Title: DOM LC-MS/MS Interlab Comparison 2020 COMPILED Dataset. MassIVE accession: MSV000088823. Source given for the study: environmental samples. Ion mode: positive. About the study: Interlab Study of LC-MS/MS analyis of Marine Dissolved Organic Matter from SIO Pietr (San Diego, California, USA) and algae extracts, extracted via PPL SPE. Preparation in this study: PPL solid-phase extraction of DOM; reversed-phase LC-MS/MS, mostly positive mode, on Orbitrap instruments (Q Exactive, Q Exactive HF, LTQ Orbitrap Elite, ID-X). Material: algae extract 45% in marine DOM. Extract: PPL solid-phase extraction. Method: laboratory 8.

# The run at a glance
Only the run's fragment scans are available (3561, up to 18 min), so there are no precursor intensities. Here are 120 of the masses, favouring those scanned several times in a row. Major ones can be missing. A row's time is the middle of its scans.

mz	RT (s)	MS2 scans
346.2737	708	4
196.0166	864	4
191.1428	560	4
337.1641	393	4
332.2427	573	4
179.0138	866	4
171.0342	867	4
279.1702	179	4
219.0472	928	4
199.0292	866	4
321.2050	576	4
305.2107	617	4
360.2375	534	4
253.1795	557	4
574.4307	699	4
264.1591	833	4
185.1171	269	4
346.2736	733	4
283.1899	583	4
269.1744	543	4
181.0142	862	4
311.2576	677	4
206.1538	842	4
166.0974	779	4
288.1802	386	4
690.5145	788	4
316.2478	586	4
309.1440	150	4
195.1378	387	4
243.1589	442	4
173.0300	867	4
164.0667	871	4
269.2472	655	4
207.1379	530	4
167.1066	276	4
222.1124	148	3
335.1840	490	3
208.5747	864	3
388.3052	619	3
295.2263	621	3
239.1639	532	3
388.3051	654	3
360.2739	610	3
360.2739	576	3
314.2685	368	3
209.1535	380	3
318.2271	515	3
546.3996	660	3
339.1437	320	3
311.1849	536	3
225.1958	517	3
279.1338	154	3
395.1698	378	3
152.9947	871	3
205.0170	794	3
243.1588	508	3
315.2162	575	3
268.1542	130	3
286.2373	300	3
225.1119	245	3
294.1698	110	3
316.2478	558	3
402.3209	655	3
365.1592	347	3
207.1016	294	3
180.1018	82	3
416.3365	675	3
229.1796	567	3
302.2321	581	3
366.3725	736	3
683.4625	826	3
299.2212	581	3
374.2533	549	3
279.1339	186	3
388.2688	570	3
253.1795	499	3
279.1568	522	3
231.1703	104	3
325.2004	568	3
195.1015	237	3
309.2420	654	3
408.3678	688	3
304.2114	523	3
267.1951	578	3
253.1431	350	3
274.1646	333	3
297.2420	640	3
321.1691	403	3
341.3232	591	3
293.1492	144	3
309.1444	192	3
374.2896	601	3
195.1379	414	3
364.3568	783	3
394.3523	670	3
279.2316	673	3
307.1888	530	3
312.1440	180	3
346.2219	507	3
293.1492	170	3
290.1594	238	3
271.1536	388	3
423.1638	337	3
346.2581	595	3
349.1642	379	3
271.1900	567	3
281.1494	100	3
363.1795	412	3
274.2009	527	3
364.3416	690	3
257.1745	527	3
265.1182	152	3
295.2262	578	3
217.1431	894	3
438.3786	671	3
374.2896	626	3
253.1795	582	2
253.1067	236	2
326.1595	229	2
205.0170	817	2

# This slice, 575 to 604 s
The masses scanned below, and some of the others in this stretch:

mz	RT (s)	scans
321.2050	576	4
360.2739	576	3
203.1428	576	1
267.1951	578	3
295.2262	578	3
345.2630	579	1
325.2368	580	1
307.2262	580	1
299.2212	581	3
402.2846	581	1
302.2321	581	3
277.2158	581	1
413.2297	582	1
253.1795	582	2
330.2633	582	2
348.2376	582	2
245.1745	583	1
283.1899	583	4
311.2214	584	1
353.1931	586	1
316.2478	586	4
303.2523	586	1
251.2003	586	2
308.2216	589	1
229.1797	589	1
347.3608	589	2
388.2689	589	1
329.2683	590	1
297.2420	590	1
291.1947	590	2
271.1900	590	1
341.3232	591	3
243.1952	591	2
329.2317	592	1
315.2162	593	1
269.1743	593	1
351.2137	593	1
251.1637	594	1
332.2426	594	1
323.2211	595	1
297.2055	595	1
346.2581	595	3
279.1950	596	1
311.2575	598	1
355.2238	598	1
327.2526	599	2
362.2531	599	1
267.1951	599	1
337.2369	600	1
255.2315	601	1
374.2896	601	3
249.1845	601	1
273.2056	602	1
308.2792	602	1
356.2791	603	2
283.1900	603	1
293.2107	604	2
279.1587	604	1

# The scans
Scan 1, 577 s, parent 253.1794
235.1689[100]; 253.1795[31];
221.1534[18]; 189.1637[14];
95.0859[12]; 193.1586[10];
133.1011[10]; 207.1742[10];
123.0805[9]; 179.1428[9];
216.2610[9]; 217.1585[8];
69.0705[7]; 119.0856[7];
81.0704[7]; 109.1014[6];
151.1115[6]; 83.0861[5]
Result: Ion formula C15H25O3+; adduct and structure open.
Assigned peaks:
253.1795 precursor
235.1689 C15H23O2+ (loss of H2O)
221.1534 C14H21O2+ (loss of CH4O)
217.1585 C15H21O+ (loss of 2 H2O)
207.1742 C14H23O+ (loss of CH2O2)
193.1586 C13H21O+ (loss of C2H4O2)
189.1637 C14H21+ (loss of CH2O2 + H2O)
179.1428 C12H19O+ (loss of C3H6O2)
151.1115 C10H15O+
133.1011 C10H13+
123.0805 C8H11O+
119.0856 C9H11+
109.1014 C8H13+
95.0859 C7H11+
83.0861 C6H11+
81.0704 C6H9+
69.0705 C5H9+

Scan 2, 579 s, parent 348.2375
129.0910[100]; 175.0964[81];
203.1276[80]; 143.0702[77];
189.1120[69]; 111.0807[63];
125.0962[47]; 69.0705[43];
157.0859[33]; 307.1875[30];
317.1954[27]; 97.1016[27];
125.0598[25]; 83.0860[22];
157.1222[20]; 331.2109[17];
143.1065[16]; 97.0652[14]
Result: C17H34NO6+; most likely C17H30O6 as [M+NH4]+. No structure assigned.
Assigned peaks:
317.1954 C16H29O6+ (loss of CH5N)
203.1276 C10H19O4+
189.1120 C9H17O4+
175.0964 C8H15O4+
157.1222 C9H17O2+
157.0859 C8H13O3+
143.1065 C8H15O2+
143.0702 C7H11O3+
129.0910 C7H13O2+
125.0962 C8H13O+
125.0598 C7H9O2+
111.0807 C7H11O+
97.1016 C7H13+
97.0652 C6H9O+
83.0860 C6H11+
69.0705 C5H9+

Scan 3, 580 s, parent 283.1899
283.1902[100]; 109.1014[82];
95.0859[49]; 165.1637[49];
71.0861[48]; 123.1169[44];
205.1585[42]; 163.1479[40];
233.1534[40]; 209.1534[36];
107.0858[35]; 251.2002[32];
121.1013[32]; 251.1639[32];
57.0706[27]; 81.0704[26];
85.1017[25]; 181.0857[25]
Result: Ion formula C16H27O4+; adduct and structure open.
Assigned peaks:
283.1902 precursor
251.1639 C15H23O3+ (loss of CH4O)
233.1534 C15H21O2+
209.1534 C13H21O2+ (loss of C3H6O2)
205.1585 C14H21O+ (loss of C2H6O3)
181.0857 C10H13O3+
165.1637 C12H21+
163.1479 C12H19+
123.1169 C9H15+
121.1013 C9H13+
109.1014 C8H13+
107.0858 C8H11+
95.0859 C7H11+
85.1017 C6H13+
81.0704 C6H9+
71.0861 C5H11+
57.0706 C4H9+

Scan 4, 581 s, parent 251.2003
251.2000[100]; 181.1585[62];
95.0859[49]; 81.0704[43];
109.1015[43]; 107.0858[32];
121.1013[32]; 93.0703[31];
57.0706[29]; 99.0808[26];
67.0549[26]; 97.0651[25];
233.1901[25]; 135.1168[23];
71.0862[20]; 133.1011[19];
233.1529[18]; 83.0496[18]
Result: Ion formula C16H27O2+; adduct and structure open.
Assigned peaks:
251.2000 precursor
233.1901 C16H25O+ (loss of H2O)
181.1585 C12H21O+ (loss of C4H6O)
135.1168 C10H15+
133.1011 C10H13+
121.1013 C9H13+
109.1015 C8H13+
107.0858 C8H11+
99.0808 C6H11O+
97.0651 C6H9O+
95.0859 C7H11+
93.0703 C7H9+
83.0496 C5H7O+
81.0704 C6H9+
71.0862 C5H11+
67.0549 C5H7+
57.0706 C4H9+

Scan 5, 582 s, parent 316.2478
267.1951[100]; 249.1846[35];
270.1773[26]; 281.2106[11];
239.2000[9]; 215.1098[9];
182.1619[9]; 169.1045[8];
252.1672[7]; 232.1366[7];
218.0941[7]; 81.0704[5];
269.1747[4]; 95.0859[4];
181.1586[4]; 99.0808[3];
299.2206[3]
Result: C17H34NO4+; most likely C17H30O4 as [M+NH4]+. No structure assigned.
Assigned peaks:
281.2106 C17H29O3+ (loss of H2O + NH3)
267.1951 C16H27O3+
249.1846 C16H25O2+
239.2000 C15H27O2+ (loss of C2H7NO2)
81.0704 C6H9+

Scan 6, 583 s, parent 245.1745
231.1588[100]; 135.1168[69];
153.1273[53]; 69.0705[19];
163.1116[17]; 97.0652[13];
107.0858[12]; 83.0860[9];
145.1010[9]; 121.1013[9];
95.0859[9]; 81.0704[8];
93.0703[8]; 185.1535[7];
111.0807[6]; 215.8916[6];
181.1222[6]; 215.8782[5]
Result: C13H25O4+; most likely C13H24O4 as [M+H]+. No structure assigned.
Structure candidates for C13H24O4 [M+H]+, most likely first:
Dimethyl undecanedioate, COC(=O)CCCCCCCCCC(=O)OC 14%
12-methoxy-12-oxododecanoic acid, COC(=O)CCCCCCCCCCC(=O)O 4%
none of these 82%
Assigned peaks:
231.1588 C12H23O4+ (loss of CH2)
185.1535 C11H21O2+ (loss of C2H4O2)
181.1222 C11H17O2+
163.1116 C11H15O+
153.1273 C10H17O+ (loss of C3H8O3)
145.1010 C11H13+
135.1168 C10H15+
121.1013 C9H13+
111.0807 C7H11O+
107.0858 C8H11+
97.0652 C6H9O+
95.0859 C7H11+
93.0703 C7H9+
83.0860 C6H11+
81.0704 C6H9+
69.0705 C5H9+

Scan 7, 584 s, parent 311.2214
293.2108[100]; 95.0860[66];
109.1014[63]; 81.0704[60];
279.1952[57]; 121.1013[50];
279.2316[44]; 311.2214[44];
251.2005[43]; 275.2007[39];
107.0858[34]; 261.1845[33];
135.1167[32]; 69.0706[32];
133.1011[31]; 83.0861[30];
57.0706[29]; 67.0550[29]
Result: Ion formula C18H31O4+; adduct and structure open.
Assigned peaks:
311.2214 precursor
293.2108 C18H29O3+ (loss of H2O)
279.1952 C17H27O3+ (loss of CH4O)
275.2007 C18H27O2+ (loss of 2 H2O)
261.1845 C17H25O2+
251.2005 C16H27O2+ (loss of C2H4O2)
135.1167 C10H15+
133.1011 C10H13+
121.1013 C9H13+
109.1014 C8H13+
107.0858 C8H11+
95.0860 C7H11+
83.0861 C6H11+
81.0704 C6H9+
69.0706 C5H9+
67.0550 C5H7+
57.0706 C4H9+

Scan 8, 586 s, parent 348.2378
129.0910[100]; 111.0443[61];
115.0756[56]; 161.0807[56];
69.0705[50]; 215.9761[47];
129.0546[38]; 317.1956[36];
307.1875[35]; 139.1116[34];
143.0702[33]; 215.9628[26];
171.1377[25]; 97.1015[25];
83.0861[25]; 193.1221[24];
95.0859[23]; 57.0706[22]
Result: C17H34NO6+; most likely C17H30O6 as [M+NH4]+. No structure assigned.
Assigned peaks:
317.1956 C16H29O6+ (loss of CH5N)
171.1377 C10H19O2+
161.0807 C7H13O4+
143.0702 C7H11O3+
139.1116 C9H15O+
129.0910 C7H13O2+
129.0546 C6H9O3+
115.0756 C6H11O2+
111.0443 C6H7O2+
97.1015 C7H13+
95.0859 C7H11+
83.0861 C6H11+
69.0705 C5H9+
57.0706 C4H9+

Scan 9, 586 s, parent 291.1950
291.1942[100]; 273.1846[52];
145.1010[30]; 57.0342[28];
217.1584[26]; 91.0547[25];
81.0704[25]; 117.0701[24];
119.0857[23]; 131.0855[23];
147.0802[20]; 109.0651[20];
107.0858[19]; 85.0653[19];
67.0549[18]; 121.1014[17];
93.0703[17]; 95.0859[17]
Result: Ion formula C18H27O3+; adduct and structure open.
Assigned peaks:
291.1942 precursor
273.1846 C18H25O2+ (loss of H2O)
217.1584 C15H21O+ (loss of C3H6O2)
147.0802 C10H11O+
145.1010 C11H13+
131.0855 C10H11+
121.1014 C9H13+
119.0857 C9H11+
117.0701 C9H9+
109.0651 C7H9O+
107.0858 C8H11+
95.0859 C7H11+
93.0703 C7H9+
91.0547 C7H7+
85.0653 C5H9O+
81.0704 C6H9+
67.0549 C5H7+
57.0342 C3H5O+

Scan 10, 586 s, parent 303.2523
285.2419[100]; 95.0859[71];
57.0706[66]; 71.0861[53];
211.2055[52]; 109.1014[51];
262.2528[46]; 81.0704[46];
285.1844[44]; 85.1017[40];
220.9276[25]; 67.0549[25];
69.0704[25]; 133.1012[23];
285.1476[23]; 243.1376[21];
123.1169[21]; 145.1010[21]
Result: Probably MG 14:0, C17H34O4, as [M+H]+.
Assigned peaks:
285.2419 C17H33O3+ (loss of H2O)
211.2055 C14H27O+ (loss of C3H8O3)
145.1010 C11H13+
133.1012 C10H13+
123.1169 C9H15+
109.1014 C8H13+
95.0859 C7H11+
85.1017 C6H13+
81.0704 C6H9+
71.0861 C5H11+
69.0704 C5H9+
67.0549 C5H7+
57.0706 C4H9+

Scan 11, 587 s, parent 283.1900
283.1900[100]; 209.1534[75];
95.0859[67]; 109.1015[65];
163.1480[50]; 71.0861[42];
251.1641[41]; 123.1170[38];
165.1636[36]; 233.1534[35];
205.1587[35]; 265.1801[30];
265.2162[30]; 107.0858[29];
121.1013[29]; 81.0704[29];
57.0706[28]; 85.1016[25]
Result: Ion formula C16H27O4+; adduct and structure open. Possibly formed in the source.
Assigned peaks:
283.1900 precursor
265.1801 C16H25O3+ (loss of H2O)
251.1641 C15H23O3+ (loss of CH4O)
233.1534 C15H21O2+
209.1534 C13H21O2+ (loss of C3H6O2)
205.1587 C14H21O+ (loss of C2H6O3)
165.1636 C12H21+
163.1480 C12H19+
123.1170 C9H15+
121.1013 C9H13+
109.1015 C8H13+
107.0858 C8H11+
95.0859 C7H11+
85.1016 C6H13+
81.0704 C6H9+
71.0861 C5H11+
57.0706 C4H9+

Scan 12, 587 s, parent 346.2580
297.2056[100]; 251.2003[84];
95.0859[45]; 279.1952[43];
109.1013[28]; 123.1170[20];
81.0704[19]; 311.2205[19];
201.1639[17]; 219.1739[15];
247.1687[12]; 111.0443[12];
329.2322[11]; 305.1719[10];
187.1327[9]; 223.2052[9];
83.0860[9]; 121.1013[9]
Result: C18H36NO5+; most likely C18H32O5 as [M+NH4]+. No structure assigned.
Assigned peaks:
329.2322 C18H33O5+ (loss of NH3)
297.2056 C17H29O4+
279.1952 C17H27O3+
251.2003 C16H27O2+
247.1687 C16H23O2+
223.2052 C15H27O+
219.1739 C15H23O+
201.1639 C15H21+
187.1327 C10H19O3+
123.1170 C9H15+
121.1013 C9H13+
111.0443 C6H7O2+
109.1013 C8H13+
95.0859 C7H11+
83.0860 C6H11+
81.0704 C6H9+

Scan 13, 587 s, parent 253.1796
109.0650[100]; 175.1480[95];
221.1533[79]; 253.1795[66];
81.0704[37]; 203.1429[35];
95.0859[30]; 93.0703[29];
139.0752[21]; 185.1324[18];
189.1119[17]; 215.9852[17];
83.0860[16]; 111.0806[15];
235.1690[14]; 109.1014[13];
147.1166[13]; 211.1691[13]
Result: Ion formula C15H25O3+; adduct and structure open.
Assigned peaks:
253.1795 precursor
235.1690 C15H23O2+ (loss of H2O)
221.1533 C14H21O2+ (loss of CH4O)
211.1691 C13H23O2+ (loss of C2H2O)
203.1429 C14H19O+
185.1324 C14H17+
175.1480 C13H19+ (loss of C2H6O3)
147.1166 C11H15+
139.0752 C8H11O2+
111.0806 C7H11O+
109.1014 C8H13+
109.0650 C7H9O+
95.0859 C7H11+
93.0703 C7H9+
83.0860 C6H11+
81.0704 C6H9+

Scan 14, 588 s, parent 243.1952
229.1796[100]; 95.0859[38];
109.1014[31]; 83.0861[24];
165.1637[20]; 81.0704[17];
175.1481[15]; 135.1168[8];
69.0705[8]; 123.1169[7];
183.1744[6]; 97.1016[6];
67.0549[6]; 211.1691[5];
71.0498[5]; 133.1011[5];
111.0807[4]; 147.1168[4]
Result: C14H27O3+; most likely C14H26O3 as [M+H]+. No structure assigned.
Structure candidates for C14H26O3 [M+H]+, most likely first:
methyl 11-oxotridecanoate, CCC(=O)CCCCCCCCCC(=O)OC 14%
none of these 86%
Assigned peaks:
229.1796 C13H25O3+ (loss of CH2)
211.1691 C13H23O2+ (loss of CH4O)
183.1744 C12H23O+ (loss of C2H4O2)
175.1481 C13H19+
165.1637 C12H21+ (loss of C2H6O3)
147.1168 C11H15+
133.1011 C10H13+
123.1169 C9H15+
111.0807 C7H11O+
109.1014 C8H13+
97.1016 C7H13+
95.0859 C7H11+
83.0861 C6H11+
81.0704 C6H9+
71.0498 C4H7O+
69.0705 C5H9+
67.0549 C5H7+

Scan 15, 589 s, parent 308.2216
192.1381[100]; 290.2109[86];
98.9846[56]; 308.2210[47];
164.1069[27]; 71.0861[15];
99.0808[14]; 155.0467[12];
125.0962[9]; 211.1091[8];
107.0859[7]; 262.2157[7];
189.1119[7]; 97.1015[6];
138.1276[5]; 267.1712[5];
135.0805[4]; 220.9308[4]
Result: C18H30NO3+; most likely C18H29NO3 as [M+H]+. No structure assigned.
Assigned peaks:
308.2210 precursor
290.2109 C18H28NO2+ (loss of H2O)
192.1381 C12H18NO+
164.1069 C10H14NO+
138.1276 C9H16N+
135.0805 C9H11O+
125.0962 C8H13O+
107.0859 C8H11+
99.0808 C6H11O+
97.1015 C7H13+
71.0861 C5H11+

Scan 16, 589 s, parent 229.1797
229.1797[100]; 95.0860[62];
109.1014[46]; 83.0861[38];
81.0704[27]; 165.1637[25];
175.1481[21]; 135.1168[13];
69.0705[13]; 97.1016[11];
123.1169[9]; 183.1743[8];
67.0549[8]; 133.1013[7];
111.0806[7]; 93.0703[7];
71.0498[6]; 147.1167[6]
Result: Ion formula C13H25O3+; adduct and structure open. Class: Fatty Acyls.
Assigned peaks:
229.1797 precursor
183.1743 C12H23O+ (loss of CH2O2)
175.1481 C13H19+ (loss of 3 H2O)
165.1637 C12H21+ (loss of CH2O2 + H2O)
147.1167 C11H15+
135.1168 C10H15+
133.1013 C10H13+
123.1169 C9H15+
111.0806 C7H11O+
109.1014 C8H13+
97.1016 C7H13+
95.0860 C7H11+
93.0703 C7H9+
83.0861 C6H11+
81.0704 C6H9+
71.0498 C4H7O+
69.0705 C5H9+
67.0549 C5H7+

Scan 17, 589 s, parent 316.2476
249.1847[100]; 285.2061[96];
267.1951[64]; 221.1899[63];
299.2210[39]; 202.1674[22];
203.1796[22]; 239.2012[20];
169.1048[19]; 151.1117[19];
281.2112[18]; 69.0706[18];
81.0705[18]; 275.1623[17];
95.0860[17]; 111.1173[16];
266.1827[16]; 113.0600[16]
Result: C17H34NO4+; most likely C17H30O4 as [M+NH4]+. No structure assigned.
Assigned peaks:
285.2061 C16H29O4+ (loss of CH5N)
281.2112 C17H29O3+ (loss of H2O + NH3)
267.1951 C16H27O3+
249.1847 C16H25O2+
239.2012 C15H27O2+ (loss of C2H7NO2)
221.1899 C15H25O+
203.1796 C15H23+
151.1117 C10H15O+
113.0600 C6H9O2+
111.1173 C8H15+
95.0860 C7H11+
81.0705 C6H9+
69.0706 C5H9+

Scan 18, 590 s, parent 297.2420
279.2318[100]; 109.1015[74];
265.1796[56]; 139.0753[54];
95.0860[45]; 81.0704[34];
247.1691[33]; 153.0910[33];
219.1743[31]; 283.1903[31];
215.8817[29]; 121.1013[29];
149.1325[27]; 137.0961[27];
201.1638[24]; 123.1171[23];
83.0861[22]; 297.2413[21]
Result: Ion formula C18H33O3+; adduct and structure open.
Assigned peaks:
297.2413 precursor
279.2318 C18H31O2+ (loss of H2O)
219.1743 C15H23O+
201.1638 C15H21+
153.0910 C9H13O2+
149.1325 C11H17+
139.0753 C8H11O2+
137.0961 C9H13O+
123.1171 C9H15+
121.1013 C9H13+
109.1015 C8H13+
95.0860 C7H11+
83.0861 C6H11+
81.0704 C6H9+

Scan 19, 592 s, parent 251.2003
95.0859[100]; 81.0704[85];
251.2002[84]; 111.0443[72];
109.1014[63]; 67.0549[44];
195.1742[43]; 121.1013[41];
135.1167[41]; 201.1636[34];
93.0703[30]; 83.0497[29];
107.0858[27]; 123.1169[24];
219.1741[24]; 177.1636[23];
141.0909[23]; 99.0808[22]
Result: Ion formula C16H27O2+; adduct and structure open.
Assigned peaks:
251.2002 precursor
219.1741 C15H23O+ (loss of CH4O)
201.1636 C15H21+
195.1742 C13H23O+ (loss of C3H4O)
177.1636 C13H21+ (loss of C3H6O2)
141.0909 C8H13O2+
135.1167 C10H15+
123.1169 C9H15+
121.1013 C9H13+
111.0443 C6H7O2+
109.1014 C8H13+
107.0858 C8H11+
99.0808 C6H11O+
95.0859 C7H11+
93.0703 C7H9+
83.0497 C5H7O+
81.0704 C6H9+
67.0549 C5H7+

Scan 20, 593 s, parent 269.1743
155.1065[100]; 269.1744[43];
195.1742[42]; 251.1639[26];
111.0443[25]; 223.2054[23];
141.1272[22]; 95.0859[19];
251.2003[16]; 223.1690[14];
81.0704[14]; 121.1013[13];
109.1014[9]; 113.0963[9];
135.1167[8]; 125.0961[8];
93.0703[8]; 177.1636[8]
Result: Ion formula C15H25O4+; adduct and structure open.
Assigned peaks:
269.1744 precursor
251.1639 C15H23O3+ (loss of H2O)
223.1690 C14H23O2+ (loss of CH2O2)
195.1742 C13H23O+ (loss of C2H2O3)
177.1636 C13H21+ (loss of C2H4O4)
155.1065 C9H15O2+
141.1272 C9H17O+
135.1167 C10H15+
125.0961 C8H13O+
121.1013 C9H13+
113.0963 C7H13O+
111.0443 C6H7O2+
109.1014 C8H13+
95.0859 C7H11+
93.0703 C7H9+
81.0704 C6H9+

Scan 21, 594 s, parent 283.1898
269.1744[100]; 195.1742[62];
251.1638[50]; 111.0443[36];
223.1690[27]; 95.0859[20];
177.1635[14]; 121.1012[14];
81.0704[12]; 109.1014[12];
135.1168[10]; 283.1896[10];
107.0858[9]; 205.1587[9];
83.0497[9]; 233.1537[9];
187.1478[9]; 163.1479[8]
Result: Ion formula C16H27O4+; adduct and structure open. Possibly formed in the source.
Assigned peaks:
283.1896 precursor
269.1744 C15H25O4+ (loss of CH2)
251.1638 C15H23O3+ (loss of CH4O)
233.1537 C15H21O2+
223.1690 C14H23O2+ (loss of C2H4O2)
205.1587 C14H21O+ (loss of C2H6O3)
195.1742 C13H23O+ (loss of C3H4O3)
187.1478 C14H19+
177.1635 C13H21+
163.1479 C12H19+
135.1168 C10H15+
121.1012 C9H13+
111.0443 C6H7O2+
109.1014 C8H13+
107.0858 C8H11+
95.0859 C7H11+
83.0497 C5H7O+
81.0704 C6H9+

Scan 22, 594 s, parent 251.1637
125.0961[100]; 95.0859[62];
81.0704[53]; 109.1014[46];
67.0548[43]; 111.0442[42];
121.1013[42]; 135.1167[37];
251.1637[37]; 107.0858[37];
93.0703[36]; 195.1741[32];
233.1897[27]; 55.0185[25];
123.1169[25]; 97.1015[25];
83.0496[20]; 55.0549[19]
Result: Ion formula C15H23O3+; adduct and structure open.
Assigned peaks:
251.1637 precursor
195.1741 C13H23O+ (loss of C2O2)
135.1167 C10H15+
125.0961 C8H13O+
123.1169 C9H15+
121.1013 C9H13+
111.0442 C6H7O2+
109.1014 C8H13+
107.0858 C8H11+
97.1015 C7H13+
95.0859 C7H11+
93.0703 C7H9+
83.0496 C5H7O+
81.0704 C6H9+
67.0548 C5H7+
55.0549 C4H7+
55.0185 C3H3O+

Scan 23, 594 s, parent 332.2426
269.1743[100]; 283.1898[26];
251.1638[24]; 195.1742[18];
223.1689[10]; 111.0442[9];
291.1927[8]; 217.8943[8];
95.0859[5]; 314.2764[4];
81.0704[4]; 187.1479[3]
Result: C17H34NO5+; most likely C17H30O5 as [M+NH4]+. No structure assigned.
Assigned peaks:
283.1898 C16H27O4+
269.1743 C15H25O4+
251.1638 C15H23O3+
223.1689 C14H23O2+
195.1742 C13H23O+
111.0442 C6H7O2+
95.0859 C7H11+

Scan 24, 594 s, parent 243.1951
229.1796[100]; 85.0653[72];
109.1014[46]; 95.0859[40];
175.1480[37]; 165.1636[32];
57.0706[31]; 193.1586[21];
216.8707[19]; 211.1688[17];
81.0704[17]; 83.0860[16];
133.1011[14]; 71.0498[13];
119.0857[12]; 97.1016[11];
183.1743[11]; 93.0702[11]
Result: C14H27O3+; most likely C14H26O3 as [M+H]+. No structure assigned.
Structure candidates for C14H26O3 [M+H]+, most likely first:
methyl 11-oxotridecanoate, CCC(=O)CCCCCCCCCC(=O)OC 14%
none of these 86%
Assigned peaks:
229.1796 C13H25O3+ (loss of CH2)
211.1688 C13H23O2+ (loss of CH4O)
193.1586 C13H21O+
183.1743 C12H23O+ (loss of C2H4O2)
175.1480 C13H19+
165.1636 C12H21+ (loss of C2H6O3)
133.1011 C10H13+
119.0857 C9H11+
109.1014 C8H13+
97.1016 C7H13+
95.0859 C7H11+
93.0702 C7H9+
85.0653 C5H9O+
83.0860 C6H11+
81.0704 C6H9+
71.0498 C4H7O+
57.0706 C4H9+

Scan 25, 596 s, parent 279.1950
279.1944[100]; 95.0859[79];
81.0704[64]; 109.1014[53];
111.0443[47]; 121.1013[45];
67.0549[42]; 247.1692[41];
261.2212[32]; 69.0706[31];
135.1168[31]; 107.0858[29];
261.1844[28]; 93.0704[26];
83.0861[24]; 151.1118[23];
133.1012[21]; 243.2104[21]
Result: Ion formula C17H27O3+; adduct and structure open.
Assigned peaks:
279.1944 precursor
261.1844 C17H25O2+ (loss of H2O)
247.1692 C16H23O2+ (loss of CH4O)
151.1118 C10H15O+
135.1168 C10H15+
133.1012 C10H13+
121.1013 C9H13+
111.0443 C6H7O2+
109.1014 C8H13+
107.0858 C8H11+
95.0859 C7H11+
93.0704 C7H9+
83.0861 C6H11+
81.0704 C6H9+
69.0706 C5H9+
67.0549 C5H7+

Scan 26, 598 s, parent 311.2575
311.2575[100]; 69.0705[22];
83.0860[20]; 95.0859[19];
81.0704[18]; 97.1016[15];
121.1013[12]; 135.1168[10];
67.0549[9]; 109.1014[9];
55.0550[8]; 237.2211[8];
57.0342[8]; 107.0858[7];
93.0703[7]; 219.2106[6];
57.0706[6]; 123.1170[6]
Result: Ion formula C19H35O3+; adduct and structure open.
Assigned peaks:
311.2575 precursor
237.2211 C16H29O+ (loss of C3H6O2)
219.2106 C16H27+ (loss of C3H8O3)
135.1168 C10H15+
123.1170 C9H15+
121.1013 C9H13+
109.1014 C8H13+
107.0858 C8H11+
97.1016 C7H13+
95.0859 C7H11+
93.0703 C7H9+
83.0860 C6H11+
81.0704 C6H9+
69.0705 C5H9+
67.0549 C5H7+
57.0706 C4H9+
57.0342 C3H5O+
55.0550 C4H7+

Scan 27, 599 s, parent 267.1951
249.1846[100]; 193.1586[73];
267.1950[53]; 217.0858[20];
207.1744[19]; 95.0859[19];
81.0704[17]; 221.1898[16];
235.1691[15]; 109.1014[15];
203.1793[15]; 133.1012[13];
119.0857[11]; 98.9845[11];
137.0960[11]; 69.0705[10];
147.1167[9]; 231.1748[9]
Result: Ion formula C16H27O3+; adduct and structure open. Possibly formed in the source.
Assigned peaks:
267.1950 precursor
249.1846 C16H25O2+ (loss of H2O)
235.1691 C15H23O2+ (loss of CH4O)
231.1748 C16H23O+ (loss of 2 H2O)
221.1898 C15H25O+ (loss of CH2O2)
207.1744 C14H23O+ (loss of C2H4O2)
203.1793 C15H23+ (loss of CH2O2 + H2O)
193.1586 C13H21O+ (loss of C3H6O2)
147.1167 C11H15+
137.0960 C9H13O+
133.1012 C10H13+
119.0857 C9H11+
109.1014 C8H13+
95.0859 C7H11+
81.0704 C6H9+
69.0705 C5H9+

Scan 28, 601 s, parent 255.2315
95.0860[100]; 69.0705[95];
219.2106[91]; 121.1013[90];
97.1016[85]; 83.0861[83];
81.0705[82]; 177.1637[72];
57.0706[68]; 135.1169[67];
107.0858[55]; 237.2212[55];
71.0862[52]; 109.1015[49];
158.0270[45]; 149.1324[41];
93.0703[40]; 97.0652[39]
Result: Ion formula C16H31O2+; adduct and structure open.
Assigned peaks:
237.2212 C16H29O+ (loss of H2O)
219.2106 C16H27+ (loss of 2 H2O)
177.1637 C13H21+
135.1169 C10H15+
121.1013 C9H13+
109.1015 C8H13+
107.0858 C8H11+
97.1016 C7H13+
97.0652 C6H9O+
95.0860 C7H11+
93.0703 C7H9+
83.0861 C6H11+
81.0705 C6H9+
71.0862 C5H11+
69.0705 C5H9+
57.0706 C4H9+

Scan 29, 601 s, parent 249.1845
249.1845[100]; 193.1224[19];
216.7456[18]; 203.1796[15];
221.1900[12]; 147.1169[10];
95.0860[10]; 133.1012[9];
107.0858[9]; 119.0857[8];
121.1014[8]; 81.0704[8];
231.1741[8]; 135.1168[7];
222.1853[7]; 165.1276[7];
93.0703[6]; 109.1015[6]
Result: Ion formula C16H25O2+; adduct and structure open.
Assigned peaks:
249.1845 precursor
231.1741 C16H23O+ (loss of H2O)
221.1900 C15H25O+ (loss of CO)
203.1796 C15H23+ (loss of CH2O2)
193.1224 C12H17O2+ (loss of C4H8)
165.1276 C11H17O+ (loss of C5H8O)
147.1169 C11H15+
135.1168 C10H15+
133.1012 C10H13+
121.1014 C9H13+
119.0857 C9H11+
109.1015 C8H13+
107.0858 C8H11+
95.0860 C7H11+
93.0703 C7H9+
81.0704 C6H9+

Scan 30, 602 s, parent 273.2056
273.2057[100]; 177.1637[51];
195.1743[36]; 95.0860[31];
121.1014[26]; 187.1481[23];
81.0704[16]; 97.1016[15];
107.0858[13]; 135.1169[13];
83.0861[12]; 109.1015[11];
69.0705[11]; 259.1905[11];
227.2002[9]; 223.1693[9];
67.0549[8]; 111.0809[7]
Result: Level 3: related to the [M+H]+ ion of 10-Methoxy-10-oxodecanoic acid, COC(=O)CCCCCCCCC(=O)O, with +C4H8 (+56.0626 Da). That gives C15H28O4 ([M+H]+). The formula is firmer than the structure.
Assigned peaks:
273.2057 precursor
259.1905 C14H27O4+ (loss of CH2)
227.2002 C14H27O2+ (loss of CH2O2)
223.1693 C14H23O2+
195.1743 C13H23O+ (loss of C2H6O3)
187.1481 C14H19+
177.1637 C13H21+
135.1169 C10H15+
121.1014 C9H13+
107.0858 C8H11+
97.1016 C7H13+
95.0860 C7H11+
83.0861 C6H11+
81.0704 C6H9+
69.0705 C5H9+
67.0549 C5H7+

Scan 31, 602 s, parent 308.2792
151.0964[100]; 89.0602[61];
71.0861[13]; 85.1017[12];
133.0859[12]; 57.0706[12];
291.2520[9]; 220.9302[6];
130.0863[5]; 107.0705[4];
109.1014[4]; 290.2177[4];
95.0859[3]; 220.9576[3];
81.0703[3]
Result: C16H38NO4+; most likely C16H34O4 as [M+NH4]+. No structure assigned. Class: Organooxygen compounds.
Structure candidates for C16H34O4 [M+NH4]+, most likely first:
2-[2-(2-decoxyethoxy)ethoxy]ethanol, CCCCCCCCCCOCCOCCOCCO 49%
2-[2-[2-(8-methylnonoxy)ethoxy]ethoxy]ethanol, CC(C)CCCCCCCOCCOCCOCCO 14%
2-[2-[2-(3-methylnonoxy)ethoxy]ethoxy]ethanol, CCCCCCC(C)CCOCCOCCOCCO 6%
2-[2-[2-(7-methylnonoxy)ethoxy]ethoxy]ethanol, CCC(C)CCCCCCOCCOCCOCCO 4%
none of these 27%
Assigned peaks:
151.0964 C6H15O4+
107.0705 C4H11O3+
85.1017 C6H13+
71.0861 C5H11+
57.0706 C4H9+

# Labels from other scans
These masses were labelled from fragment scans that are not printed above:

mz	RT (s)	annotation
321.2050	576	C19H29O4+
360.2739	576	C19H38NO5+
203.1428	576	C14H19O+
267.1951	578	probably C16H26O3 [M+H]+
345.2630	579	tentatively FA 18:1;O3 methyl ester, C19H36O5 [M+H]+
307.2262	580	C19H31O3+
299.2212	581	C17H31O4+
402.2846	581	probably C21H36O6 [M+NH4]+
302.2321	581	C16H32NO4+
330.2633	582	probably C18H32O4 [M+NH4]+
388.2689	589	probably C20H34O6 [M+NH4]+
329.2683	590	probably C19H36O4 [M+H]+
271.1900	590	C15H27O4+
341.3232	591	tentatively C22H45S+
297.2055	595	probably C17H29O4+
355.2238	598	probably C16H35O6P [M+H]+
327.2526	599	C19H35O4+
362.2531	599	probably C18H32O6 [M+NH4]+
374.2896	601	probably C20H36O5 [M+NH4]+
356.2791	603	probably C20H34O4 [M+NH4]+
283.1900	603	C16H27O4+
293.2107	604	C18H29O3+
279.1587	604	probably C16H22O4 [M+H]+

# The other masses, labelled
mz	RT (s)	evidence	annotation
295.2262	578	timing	probably [M+H-H2O]+ of the molecule that gives 330.2633 (C18H32O4)
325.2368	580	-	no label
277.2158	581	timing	probably [M+H-2H2O]+ of the molecule that gives 330.2633 (C18H32O4)
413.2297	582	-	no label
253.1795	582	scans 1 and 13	C15H25O3+
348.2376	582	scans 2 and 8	probably C17H30O6 [M+NH4]+
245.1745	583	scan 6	probably C13H24O4 [M+H]+
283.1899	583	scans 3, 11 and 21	C16H27O4+
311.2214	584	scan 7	C18H31O4+
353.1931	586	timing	probably [M+Na]+ of the molecule that gives 348.2376 (C17H30O6)
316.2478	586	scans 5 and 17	probably C17H30O4 [M+NH4]+
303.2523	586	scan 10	likely MG 14:0, C17H34O4 [M+H]+
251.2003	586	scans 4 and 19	C16H27O2+
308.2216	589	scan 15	probably C18H29NO3 [M+H]+
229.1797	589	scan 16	C13H25O3+
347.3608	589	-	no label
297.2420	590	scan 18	C18H33O3+
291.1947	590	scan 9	C18H27O3+
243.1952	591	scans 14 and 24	probably C14H26O3 [M+H]+
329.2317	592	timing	probably [M+H]+ of the molecule that gives 346.2581 (C18H32O5)
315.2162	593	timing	probably [M+H]+ of the molecule that gives 332.2426 (C17H30O5)
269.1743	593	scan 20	C15H25O4+
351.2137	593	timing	probably [M+Na]+ of the molecule that gives 346.2581 (C18H32O5)
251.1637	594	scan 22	C15H23O3+
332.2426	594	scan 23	probably C17H30O5 [M+NH4]+
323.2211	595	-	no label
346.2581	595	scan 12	probably C18H32O5 [M+NH4]+
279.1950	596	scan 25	C17H27O3+
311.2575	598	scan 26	C19H35O3+
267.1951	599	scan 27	C16H27O3+
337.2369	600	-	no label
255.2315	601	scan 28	C16H31O2+
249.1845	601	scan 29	C16H25O2+
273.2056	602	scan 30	probably C15H28O4 [M+H]+
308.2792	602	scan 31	probably C16H34O4 [M+NH4]+

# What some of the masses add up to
- At 582 s, 3 masses probably come from one molecule, C18H32O4: 330.2633 [M+NH4]+, 295.2262 [M+H-H2O]+ and 277.2158 [M+H-2H2O]+.
- At 582 s, 2 masses probably come from one molecule, C17H30O6: 348.2376 [M+NH4]+ and 353.1931 [M+Na]+.
- At 594 s, 2 masses probably come from one molecule, C17H30O5: 332.2426 [M+NH4]+ and 315.2162 [M+H]+.
- At 595 s, 3 masses probably come from one molecule, C18H32O5: 346.2581 [M+NH4]+, 329.2317 [M+H]+ and 351.2137 [M+Na]+.